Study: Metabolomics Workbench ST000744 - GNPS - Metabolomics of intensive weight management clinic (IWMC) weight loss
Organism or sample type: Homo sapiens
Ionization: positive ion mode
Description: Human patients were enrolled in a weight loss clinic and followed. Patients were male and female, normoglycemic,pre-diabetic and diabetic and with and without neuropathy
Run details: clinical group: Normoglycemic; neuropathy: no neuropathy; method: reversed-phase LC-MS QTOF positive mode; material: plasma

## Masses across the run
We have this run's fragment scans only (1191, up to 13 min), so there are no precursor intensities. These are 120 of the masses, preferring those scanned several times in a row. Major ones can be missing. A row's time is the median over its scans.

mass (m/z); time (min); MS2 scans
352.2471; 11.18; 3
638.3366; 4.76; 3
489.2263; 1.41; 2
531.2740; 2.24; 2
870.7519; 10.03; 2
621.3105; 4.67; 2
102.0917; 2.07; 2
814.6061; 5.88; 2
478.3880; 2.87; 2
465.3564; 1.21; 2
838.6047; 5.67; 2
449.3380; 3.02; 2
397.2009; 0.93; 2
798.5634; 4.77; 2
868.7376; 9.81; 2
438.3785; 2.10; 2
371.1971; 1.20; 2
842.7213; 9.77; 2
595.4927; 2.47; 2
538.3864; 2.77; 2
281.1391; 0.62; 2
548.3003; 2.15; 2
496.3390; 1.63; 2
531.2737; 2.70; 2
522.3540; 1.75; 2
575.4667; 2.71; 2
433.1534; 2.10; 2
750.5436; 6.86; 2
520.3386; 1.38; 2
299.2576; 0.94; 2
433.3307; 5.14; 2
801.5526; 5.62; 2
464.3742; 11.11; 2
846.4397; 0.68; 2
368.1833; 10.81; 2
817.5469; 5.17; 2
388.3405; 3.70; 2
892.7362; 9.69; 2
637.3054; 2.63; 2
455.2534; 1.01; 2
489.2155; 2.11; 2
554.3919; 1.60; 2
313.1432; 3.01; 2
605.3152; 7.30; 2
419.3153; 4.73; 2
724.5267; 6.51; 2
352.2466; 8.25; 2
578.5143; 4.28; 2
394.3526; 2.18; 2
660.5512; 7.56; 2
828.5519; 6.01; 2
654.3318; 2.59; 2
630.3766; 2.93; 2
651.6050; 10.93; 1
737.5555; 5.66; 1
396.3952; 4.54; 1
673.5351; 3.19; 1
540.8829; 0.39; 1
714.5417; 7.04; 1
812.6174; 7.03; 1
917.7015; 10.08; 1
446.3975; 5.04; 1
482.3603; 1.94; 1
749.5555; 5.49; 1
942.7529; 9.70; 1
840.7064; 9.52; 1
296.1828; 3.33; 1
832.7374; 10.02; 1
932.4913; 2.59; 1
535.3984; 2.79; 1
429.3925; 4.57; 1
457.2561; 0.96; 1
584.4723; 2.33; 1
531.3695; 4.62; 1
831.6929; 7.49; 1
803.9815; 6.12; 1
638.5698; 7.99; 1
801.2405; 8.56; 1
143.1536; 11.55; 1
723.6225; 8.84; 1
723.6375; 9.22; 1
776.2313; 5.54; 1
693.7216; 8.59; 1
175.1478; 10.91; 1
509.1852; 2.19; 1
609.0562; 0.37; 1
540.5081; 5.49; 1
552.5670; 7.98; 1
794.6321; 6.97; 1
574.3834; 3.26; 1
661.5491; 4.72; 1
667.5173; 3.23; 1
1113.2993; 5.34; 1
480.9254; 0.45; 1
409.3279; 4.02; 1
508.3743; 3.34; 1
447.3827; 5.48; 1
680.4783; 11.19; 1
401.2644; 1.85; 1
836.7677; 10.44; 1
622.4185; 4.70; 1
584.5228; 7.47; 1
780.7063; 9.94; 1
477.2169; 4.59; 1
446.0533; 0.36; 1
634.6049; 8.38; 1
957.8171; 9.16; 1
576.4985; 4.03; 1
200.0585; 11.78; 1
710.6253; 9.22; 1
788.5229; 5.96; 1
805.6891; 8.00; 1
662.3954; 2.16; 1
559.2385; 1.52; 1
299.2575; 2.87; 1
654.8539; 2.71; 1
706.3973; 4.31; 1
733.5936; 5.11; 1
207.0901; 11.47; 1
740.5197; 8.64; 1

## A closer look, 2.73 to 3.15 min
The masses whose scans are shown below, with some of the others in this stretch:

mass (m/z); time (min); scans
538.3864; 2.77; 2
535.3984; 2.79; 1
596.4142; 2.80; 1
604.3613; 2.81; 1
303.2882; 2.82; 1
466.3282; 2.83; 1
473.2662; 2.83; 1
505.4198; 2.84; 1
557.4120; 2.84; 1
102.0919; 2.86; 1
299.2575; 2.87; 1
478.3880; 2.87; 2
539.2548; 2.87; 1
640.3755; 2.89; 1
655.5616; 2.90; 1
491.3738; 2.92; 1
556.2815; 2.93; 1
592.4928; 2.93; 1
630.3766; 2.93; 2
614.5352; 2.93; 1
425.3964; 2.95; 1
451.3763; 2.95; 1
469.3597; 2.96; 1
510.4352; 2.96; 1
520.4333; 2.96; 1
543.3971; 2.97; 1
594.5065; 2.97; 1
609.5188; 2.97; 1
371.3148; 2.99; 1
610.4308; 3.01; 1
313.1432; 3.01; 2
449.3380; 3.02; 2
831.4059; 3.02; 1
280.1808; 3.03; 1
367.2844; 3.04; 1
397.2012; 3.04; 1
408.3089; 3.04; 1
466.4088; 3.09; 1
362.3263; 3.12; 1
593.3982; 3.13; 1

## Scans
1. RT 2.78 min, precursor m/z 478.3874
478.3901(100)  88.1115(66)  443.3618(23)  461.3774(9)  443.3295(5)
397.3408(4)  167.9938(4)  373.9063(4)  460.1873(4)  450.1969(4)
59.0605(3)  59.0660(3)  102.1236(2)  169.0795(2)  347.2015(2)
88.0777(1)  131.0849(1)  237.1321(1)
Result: Best ion formula, uncertain: C29H52NO4+. A better scan would help confirm this.
Peak formulas, by exact mass:
- m/z 88.1115 C5H14N+
- m/z 478.3901 C29H52NO4+ (precursor)

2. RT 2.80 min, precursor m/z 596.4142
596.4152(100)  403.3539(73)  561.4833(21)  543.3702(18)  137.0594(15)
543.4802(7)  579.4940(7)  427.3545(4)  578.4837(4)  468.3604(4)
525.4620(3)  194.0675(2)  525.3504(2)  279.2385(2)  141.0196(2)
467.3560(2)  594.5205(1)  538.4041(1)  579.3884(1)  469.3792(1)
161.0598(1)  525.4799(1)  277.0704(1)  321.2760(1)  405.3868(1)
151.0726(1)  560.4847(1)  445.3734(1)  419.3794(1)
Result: Best ion formula, uncertain: C33H58NO8+. A better scan would help confirm this.

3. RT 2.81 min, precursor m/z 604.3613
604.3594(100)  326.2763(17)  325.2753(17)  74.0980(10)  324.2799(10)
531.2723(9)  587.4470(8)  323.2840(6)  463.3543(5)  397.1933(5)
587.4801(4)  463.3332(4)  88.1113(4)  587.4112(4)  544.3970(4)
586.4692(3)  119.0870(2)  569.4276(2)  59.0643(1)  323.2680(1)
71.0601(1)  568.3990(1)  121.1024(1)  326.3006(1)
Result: Fragments with one fitting formula: 88.1113 C5H14N+, 71.0601 C3H7N2+.

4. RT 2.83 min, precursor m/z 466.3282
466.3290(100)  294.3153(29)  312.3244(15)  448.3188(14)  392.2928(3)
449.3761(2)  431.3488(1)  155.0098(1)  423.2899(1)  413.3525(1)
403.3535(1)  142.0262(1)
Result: Ion C23H49NO6P+, likely [M+H]+ of C23H48NO6P; structure open. Class: Glycerophospholipids.
Peak formulas, by exact mass:
- m/z 294.3153 C20H40N+
- m/z 312.3244 C20H42NO+
- m/z 392.2928 C20H43NO4P+ (loss of C3H6O2)
- m/z 448.3188 C23H47NO5P+ (loss of H2O)
- m/z 466.3290 C23H49NO6P+ (precursor)

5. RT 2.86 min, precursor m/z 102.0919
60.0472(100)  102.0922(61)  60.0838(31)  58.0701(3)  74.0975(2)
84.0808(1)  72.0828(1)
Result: Best ion formula, uncertain: C5H12NO+.

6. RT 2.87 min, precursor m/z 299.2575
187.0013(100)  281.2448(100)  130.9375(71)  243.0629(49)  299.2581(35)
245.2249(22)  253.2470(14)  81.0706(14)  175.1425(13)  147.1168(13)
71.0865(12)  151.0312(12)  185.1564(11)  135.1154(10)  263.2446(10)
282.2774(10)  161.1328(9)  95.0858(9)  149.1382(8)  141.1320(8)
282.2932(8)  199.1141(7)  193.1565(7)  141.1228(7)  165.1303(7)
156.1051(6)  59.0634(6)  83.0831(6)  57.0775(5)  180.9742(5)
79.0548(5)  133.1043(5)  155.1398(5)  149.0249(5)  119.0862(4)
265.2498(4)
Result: Ion C18H35O3+, likely [M+H]+ of C18H34O3; structure open.

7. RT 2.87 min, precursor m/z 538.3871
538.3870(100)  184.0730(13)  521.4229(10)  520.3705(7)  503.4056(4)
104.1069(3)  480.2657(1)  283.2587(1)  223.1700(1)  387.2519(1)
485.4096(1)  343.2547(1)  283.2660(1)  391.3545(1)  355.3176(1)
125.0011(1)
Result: lysophosphatidylcholine; LPC 19:0; C27H56NO7P; [M+H]+.
Peak formulas, by exact mass:
- m/z 104.1069 C5H14NO+
- m/z 184.0730 C5H15NO4P+
- m/z 223.1700 C14H23O2+
- m/z 387.2519 C17H40O7P+
- m/z 391.3545 C26H47O2+
- m/z 538.3870 C27H57NO7P+ (precursor)

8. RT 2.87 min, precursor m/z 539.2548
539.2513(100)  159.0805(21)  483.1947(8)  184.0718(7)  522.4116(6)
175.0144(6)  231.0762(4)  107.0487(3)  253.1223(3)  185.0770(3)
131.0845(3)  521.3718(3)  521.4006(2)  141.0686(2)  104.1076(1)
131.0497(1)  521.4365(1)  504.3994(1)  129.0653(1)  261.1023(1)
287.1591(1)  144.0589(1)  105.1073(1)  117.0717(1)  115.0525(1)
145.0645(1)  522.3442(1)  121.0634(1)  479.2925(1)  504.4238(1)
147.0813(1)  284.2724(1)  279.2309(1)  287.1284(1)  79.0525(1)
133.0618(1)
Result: Precursor loses C4H8 to 483.1947. Fragments with one fitting formula: 131.0845 C10H11+, 104.1076 C5H14NO+.

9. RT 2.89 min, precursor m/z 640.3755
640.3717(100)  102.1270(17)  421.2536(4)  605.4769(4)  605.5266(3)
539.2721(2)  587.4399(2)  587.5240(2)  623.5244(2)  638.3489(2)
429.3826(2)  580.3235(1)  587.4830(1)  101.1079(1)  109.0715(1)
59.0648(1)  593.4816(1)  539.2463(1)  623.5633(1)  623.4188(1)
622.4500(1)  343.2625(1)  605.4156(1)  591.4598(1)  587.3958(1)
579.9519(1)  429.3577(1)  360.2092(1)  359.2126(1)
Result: Fragments with one fitting formula: 102.1270 C6H16N+, 101.1079 C5H13N2+.

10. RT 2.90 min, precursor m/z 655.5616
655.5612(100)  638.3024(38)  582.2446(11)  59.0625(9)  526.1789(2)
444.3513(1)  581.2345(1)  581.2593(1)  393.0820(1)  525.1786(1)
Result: The ion is C38H75N2O6+. Another ion of the same compound would help confirm this.

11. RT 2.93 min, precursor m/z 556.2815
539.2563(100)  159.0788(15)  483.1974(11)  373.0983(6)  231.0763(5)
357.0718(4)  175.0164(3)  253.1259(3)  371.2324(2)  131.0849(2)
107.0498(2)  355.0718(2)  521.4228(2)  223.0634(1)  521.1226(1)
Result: Precursor loses NH3 to 539.2563. Ranked ion formulas (unconfirmed): C30H42N3O5S+ 0.17.

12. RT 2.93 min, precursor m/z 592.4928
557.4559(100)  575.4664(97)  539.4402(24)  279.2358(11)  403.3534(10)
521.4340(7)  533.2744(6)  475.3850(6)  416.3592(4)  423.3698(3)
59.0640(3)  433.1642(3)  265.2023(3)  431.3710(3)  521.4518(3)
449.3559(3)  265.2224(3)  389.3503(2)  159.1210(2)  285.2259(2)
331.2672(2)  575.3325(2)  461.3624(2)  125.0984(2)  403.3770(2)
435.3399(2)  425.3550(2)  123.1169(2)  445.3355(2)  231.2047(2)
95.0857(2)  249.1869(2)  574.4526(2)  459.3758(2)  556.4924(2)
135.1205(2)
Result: Ion C36H66NO5+, likely [M+NH4]+ of C36H62O5; structure open. A better scan would help confirm this.
Peak formulas, by exact mass:
- m/z 521.4340 C36H57O2+
- m/z 557.4559 C36H61O4+ (loss of H2O + NH3)
- m/z 575.4664 C36H63O5+ (loss of NH3)

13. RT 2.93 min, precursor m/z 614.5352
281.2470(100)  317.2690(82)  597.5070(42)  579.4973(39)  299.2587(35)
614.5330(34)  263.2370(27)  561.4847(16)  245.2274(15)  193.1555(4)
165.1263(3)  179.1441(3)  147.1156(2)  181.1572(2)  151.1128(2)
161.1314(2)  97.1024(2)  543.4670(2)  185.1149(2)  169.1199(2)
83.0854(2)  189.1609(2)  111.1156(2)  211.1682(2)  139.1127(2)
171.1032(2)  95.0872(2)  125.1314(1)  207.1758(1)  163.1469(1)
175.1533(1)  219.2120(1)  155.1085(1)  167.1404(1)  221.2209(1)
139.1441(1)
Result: Elutes with scan 6, and the two masses fit one molecule, C18H34O3, as [M+H]+ there and [2M+NH4]+ here. So this ion is probably C36H72NO6+.
Peak formulas, by exact mass:
- m/z 245.2274 C18H29+
- m/z 263.2370 C18H31O+
- m/z 281.2470 C18H33O2+
- m/z 299.2587 C18H35O3+
- m/z 317.2690 C18H37O4+
- m/z 561.4847 C36H65O4+ (loss of 2 H2O + NH3)
- m/z 579.4973 C36H67O5+ (loss of H2O + NH3)
- m/z 597.5070 C36H69O6+ (loss of NH3)
- m/z 614.5330 C36H72NO6+ (precursor)

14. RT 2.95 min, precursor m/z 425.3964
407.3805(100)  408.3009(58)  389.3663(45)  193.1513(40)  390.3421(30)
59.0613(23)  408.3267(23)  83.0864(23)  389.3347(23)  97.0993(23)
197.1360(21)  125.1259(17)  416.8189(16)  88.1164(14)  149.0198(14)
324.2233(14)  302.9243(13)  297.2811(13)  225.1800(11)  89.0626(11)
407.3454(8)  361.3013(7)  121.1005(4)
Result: Best ion formula, uncertain: C27H53O3+. A better scan would help confirm this.

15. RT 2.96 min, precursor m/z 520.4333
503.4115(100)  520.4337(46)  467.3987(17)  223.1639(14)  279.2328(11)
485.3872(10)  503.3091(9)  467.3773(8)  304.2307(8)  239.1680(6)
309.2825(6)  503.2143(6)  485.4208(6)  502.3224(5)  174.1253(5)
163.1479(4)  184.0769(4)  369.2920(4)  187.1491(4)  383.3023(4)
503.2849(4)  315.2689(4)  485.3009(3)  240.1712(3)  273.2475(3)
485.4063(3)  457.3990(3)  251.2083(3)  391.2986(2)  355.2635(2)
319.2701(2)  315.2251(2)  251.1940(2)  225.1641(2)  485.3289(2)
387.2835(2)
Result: Ranked ion formulas (unconfirmed): C32H58NO4+ 0.40.

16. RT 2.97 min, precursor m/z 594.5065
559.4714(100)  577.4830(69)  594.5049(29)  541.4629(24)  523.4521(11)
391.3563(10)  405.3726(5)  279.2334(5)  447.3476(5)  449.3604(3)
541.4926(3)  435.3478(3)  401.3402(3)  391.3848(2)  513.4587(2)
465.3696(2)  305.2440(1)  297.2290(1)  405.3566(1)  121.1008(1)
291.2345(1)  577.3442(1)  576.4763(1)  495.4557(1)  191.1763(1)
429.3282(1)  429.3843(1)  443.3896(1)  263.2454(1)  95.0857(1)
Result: Ion C36H68NO5+, likely [M+NH4]+ of C36H64O5; structure open.
Peak formulas, by exact mass:
- m/z 391.3563 C26H47O2+
- m/z 405.3726 C27H49O2+
- m/z 523.4521 C36H59O2+
- m/z 541.4629 C36H61O3+ (loss of 2 H2O + NH3)
- m/z 559.4714 C36H63O4+ (loss of H2O + NH3)
- m/z 577.4830 C36H65O5+ (loss of NH3)
- m/z 594.5049 C36H68NO5+ (precursor)

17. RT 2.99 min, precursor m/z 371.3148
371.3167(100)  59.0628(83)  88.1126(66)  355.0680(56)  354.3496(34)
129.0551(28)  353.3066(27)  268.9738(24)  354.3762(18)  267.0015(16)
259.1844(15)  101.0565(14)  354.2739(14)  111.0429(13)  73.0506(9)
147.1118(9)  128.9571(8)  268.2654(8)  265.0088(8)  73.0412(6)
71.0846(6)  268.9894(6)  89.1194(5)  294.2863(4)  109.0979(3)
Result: The ion is C22H43O4+. A better scan would help confirm this.

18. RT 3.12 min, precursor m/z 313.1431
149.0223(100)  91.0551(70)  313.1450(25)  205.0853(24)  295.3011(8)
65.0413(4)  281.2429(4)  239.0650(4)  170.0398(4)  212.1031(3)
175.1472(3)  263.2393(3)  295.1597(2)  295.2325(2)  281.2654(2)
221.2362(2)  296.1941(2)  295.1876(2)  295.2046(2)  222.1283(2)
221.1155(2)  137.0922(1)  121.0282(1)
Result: Likely Benzyl butyl phthalate, CCCCOC(=O)c1ccccc1C(=O)OCc1ccccc1 or a close isomer (C19H20O4, [M+H]+).
Candidates for C19H20O4 [M+H]+, with the chance of each:
- Benzyl butyl phthalate, CCCCOC(=O)c1ccccc1C(=O)OCc1ccccc1: 44%
- not listed: 56%
Peak formulas, by exact mass:
- m/z 91.0551 C7H7+
- m/z 149.0223 C8H5O3+
- m/z 205.0853 C12H13O3+
- m/z 313.1450 C19H21O4+ (precursor)

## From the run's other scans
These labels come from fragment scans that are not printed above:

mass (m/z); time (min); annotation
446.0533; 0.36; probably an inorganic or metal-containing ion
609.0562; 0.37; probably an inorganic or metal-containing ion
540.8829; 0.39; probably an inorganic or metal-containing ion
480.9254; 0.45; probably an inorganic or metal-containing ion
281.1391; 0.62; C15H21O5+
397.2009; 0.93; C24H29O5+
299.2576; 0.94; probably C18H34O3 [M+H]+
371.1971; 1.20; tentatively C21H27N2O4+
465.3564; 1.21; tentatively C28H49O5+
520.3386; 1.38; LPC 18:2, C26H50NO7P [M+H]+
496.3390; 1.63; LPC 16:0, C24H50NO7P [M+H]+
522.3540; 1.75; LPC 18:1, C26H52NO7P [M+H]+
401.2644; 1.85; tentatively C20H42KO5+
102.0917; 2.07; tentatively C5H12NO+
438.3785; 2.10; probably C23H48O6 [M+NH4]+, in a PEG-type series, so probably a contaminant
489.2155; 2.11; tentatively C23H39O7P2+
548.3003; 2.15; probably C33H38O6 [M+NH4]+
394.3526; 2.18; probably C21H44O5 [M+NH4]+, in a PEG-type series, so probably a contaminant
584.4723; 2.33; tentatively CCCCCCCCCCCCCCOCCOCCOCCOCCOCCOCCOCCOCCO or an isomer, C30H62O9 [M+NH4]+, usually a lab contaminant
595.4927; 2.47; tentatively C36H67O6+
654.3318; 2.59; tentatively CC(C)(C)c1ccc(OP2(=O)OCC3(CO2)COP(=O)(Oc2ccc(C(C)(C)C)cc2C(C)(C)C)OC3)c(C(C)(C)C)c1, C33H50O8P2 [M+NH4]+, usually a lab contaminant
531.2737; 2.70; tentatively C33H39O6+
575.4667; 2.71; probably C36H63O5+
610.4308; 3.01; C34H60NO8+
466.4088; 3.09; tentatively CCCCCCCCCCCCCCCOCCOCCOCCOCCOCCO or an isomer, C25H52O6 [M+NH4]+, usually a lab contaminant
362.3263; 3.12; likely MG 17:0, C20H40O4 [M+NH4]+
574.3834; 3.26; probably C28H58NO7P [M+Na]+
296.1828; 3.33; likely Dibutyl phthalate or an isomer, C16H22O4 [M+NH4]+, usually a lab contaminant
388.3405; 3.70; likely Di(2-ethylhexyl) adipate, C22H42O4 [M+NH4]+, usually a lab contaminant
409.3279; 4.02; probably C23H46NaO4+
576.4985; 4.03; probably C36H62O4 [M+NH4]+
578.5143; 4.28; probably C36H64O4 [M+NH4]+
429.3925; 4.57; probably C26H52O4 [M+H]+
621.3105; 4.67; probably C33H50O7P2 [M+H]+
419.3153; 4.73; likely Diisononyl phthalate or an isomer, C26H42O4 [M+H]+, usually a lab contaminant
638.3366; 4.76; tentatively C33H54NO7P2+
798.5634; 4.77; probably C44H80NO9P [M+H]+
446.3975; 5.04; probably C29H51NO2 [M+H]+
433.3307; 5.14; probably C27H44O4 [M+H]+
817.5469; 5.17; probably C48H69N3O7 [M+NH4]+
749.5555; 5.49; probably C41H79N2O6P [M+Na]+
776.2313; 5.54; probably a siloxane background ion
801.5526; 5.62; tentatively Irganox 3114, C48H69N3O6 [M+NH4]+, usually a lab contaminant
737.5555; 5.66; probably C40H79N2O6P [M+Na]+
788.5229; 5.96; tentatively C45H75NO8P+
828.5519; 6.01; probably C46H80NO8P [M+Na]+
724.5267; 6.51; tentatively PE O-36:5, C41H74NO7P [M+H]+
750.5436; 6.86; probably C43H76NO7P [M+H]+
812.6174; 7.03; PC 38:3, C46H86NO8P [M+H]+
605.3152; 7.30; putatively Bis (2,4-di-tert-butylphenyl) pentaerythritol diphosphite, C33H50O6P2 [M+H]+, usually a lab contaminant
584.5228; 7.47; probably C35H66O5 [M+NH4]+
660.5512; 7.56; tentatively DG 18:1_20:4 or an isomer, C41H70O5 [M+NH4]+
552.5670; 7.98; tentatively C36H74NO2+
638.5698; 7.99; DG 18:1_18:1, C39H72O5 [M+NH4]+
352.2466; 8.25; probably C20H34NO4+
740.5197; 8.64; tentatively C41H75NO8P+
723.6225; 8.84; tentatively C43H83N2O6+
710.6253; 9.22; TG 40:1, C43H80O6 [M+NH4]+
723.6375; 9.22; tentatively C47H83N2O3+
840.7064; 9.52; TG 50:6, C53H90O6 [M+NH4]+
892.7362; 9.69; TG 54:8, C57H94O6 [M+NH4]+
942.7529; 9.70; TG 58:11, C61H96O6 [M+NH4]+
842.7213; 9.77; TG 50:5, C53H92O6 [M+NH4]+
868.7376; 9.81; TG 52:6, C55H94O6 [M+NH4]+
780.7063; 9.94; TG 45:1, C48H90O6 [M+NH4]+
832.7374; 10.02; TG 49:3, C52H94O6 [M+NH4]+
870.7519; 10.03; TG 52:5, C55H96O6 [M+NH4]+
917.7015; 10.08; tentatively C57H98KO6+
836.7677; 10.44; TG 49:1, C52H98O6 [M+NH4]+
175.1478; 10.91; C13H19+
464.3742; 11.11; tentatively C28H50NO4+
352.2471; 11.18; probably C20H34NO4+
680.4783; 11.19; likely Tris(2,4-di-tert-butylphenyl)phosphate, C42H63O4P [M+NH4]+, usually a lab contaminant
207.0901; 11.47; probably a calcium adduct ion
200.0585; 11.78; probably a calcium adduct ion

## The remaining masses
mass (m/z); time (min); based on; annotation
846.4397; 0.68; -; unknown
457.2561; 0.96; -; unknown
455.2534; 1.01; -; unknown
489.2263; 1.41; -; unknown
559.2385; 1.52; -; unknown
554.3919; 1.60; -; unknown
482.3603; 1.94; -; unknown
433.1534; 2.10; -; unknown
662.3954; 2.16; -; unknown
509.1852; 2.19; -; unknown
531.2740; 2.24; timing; probably [M+H]+ of the molecule that gives 548.3003 (C33H38O6)
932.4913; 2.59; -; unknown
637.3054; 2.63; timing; probably [M+H]+ of the molecule that gives 654.3318 (C33H50O8P2), usually a lab contaminant
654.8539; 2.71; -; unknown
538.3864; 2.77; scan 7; LPC 19:0, C27H56NO7P [M+H]+
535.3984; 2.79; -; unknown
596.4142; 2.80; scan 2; tentatively C33H58NO8+
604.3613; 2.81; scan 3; unknown
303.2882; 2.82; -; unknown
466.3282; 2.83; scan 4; probably C23H48NO6P [M+H]+
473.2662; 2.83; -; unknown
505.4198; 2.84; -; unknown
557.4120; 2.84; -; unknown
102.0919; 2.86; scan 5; tentatively C5H12NO+
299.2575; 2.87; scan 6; probably C18H34O3 [M+H]+
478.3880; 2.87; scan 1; tentatively C29H52NO4+
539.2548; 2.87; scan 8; unknown
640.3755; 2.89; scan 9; unknown
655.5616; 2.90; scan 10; probably C38H75N2O6+
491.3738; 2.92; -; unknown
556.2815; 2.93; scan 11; unknown
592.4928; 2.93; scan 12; probably C36H62O5 [M+NH4]+
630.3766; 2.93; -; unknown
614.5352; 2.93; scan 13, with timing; probably [2M+NH4]+ of the molecule that gives 299.2575 (C18H34O3)
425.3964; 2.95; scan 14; tentatively C27H53O3+
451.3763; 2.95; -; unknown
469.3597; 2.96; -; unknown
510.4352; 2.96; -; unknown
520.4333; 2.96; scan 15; unknown
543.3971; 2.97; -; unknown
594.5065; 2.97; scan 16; probably C36H64O5 [M+NH4]+
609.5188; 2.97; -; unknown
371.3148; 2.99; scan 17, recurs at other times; probably C22H43O4+ (perhaps background, or a peak's tail)
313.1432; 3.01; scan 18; likely Benzyl butyl phthalate or an isomer, C19H20O4 [M+H]+, usually a lab contaminant
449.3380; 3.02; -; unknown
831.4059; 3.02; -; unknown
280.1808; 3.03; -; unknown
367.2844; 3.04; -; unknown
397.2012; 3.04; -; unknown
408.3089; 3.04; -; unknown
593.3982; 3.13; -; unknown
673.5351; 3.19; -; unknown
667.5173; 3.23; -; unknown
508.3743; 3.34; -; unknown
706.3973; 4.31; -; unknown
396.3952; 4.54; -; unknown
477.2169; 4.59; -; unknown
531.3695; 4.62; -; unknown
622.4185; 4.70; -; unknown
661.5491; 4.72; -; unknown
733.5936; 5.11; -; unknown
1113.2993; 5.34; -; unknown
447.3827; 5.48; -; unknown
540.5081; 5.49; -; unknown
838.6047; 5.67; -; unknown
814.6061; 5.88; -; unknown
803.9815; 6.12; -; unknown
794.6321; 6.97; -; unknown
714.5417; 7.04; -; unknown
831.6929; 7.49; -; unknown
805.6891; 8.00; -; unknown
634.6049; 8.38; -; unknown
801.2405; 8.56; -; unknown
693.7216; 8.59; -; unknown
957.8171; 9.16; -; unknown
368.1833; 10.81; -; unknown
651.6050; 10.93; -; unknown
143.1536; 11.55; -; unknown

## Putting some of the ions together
- At 2.15 min, 2 masses probably come from one molecule, C33H38O6: 548.3003 [M+NH4]+ and 531.2740 [M+H]+.
- At 2.59 min, 2 masses probably come from one molecule, tentatively CC(C)(C)c1ccc(OP2(=O)OCC3(CO2)COP(=O)(Oc2ccc(C(C)(C)C)cc2C(C)(C)C)OC3)c(C(C)(C)C)c1 (C33H50O8P2), usually a lab contaminant: 654.3318 [M+NH4]+ and 637.3054 [M+H]+.
- At 2.87 min, 2 masses probably come from one molecule, C18H34O3: 299.2575 [M+H]+ and 614.5352 [2M+NH4]+.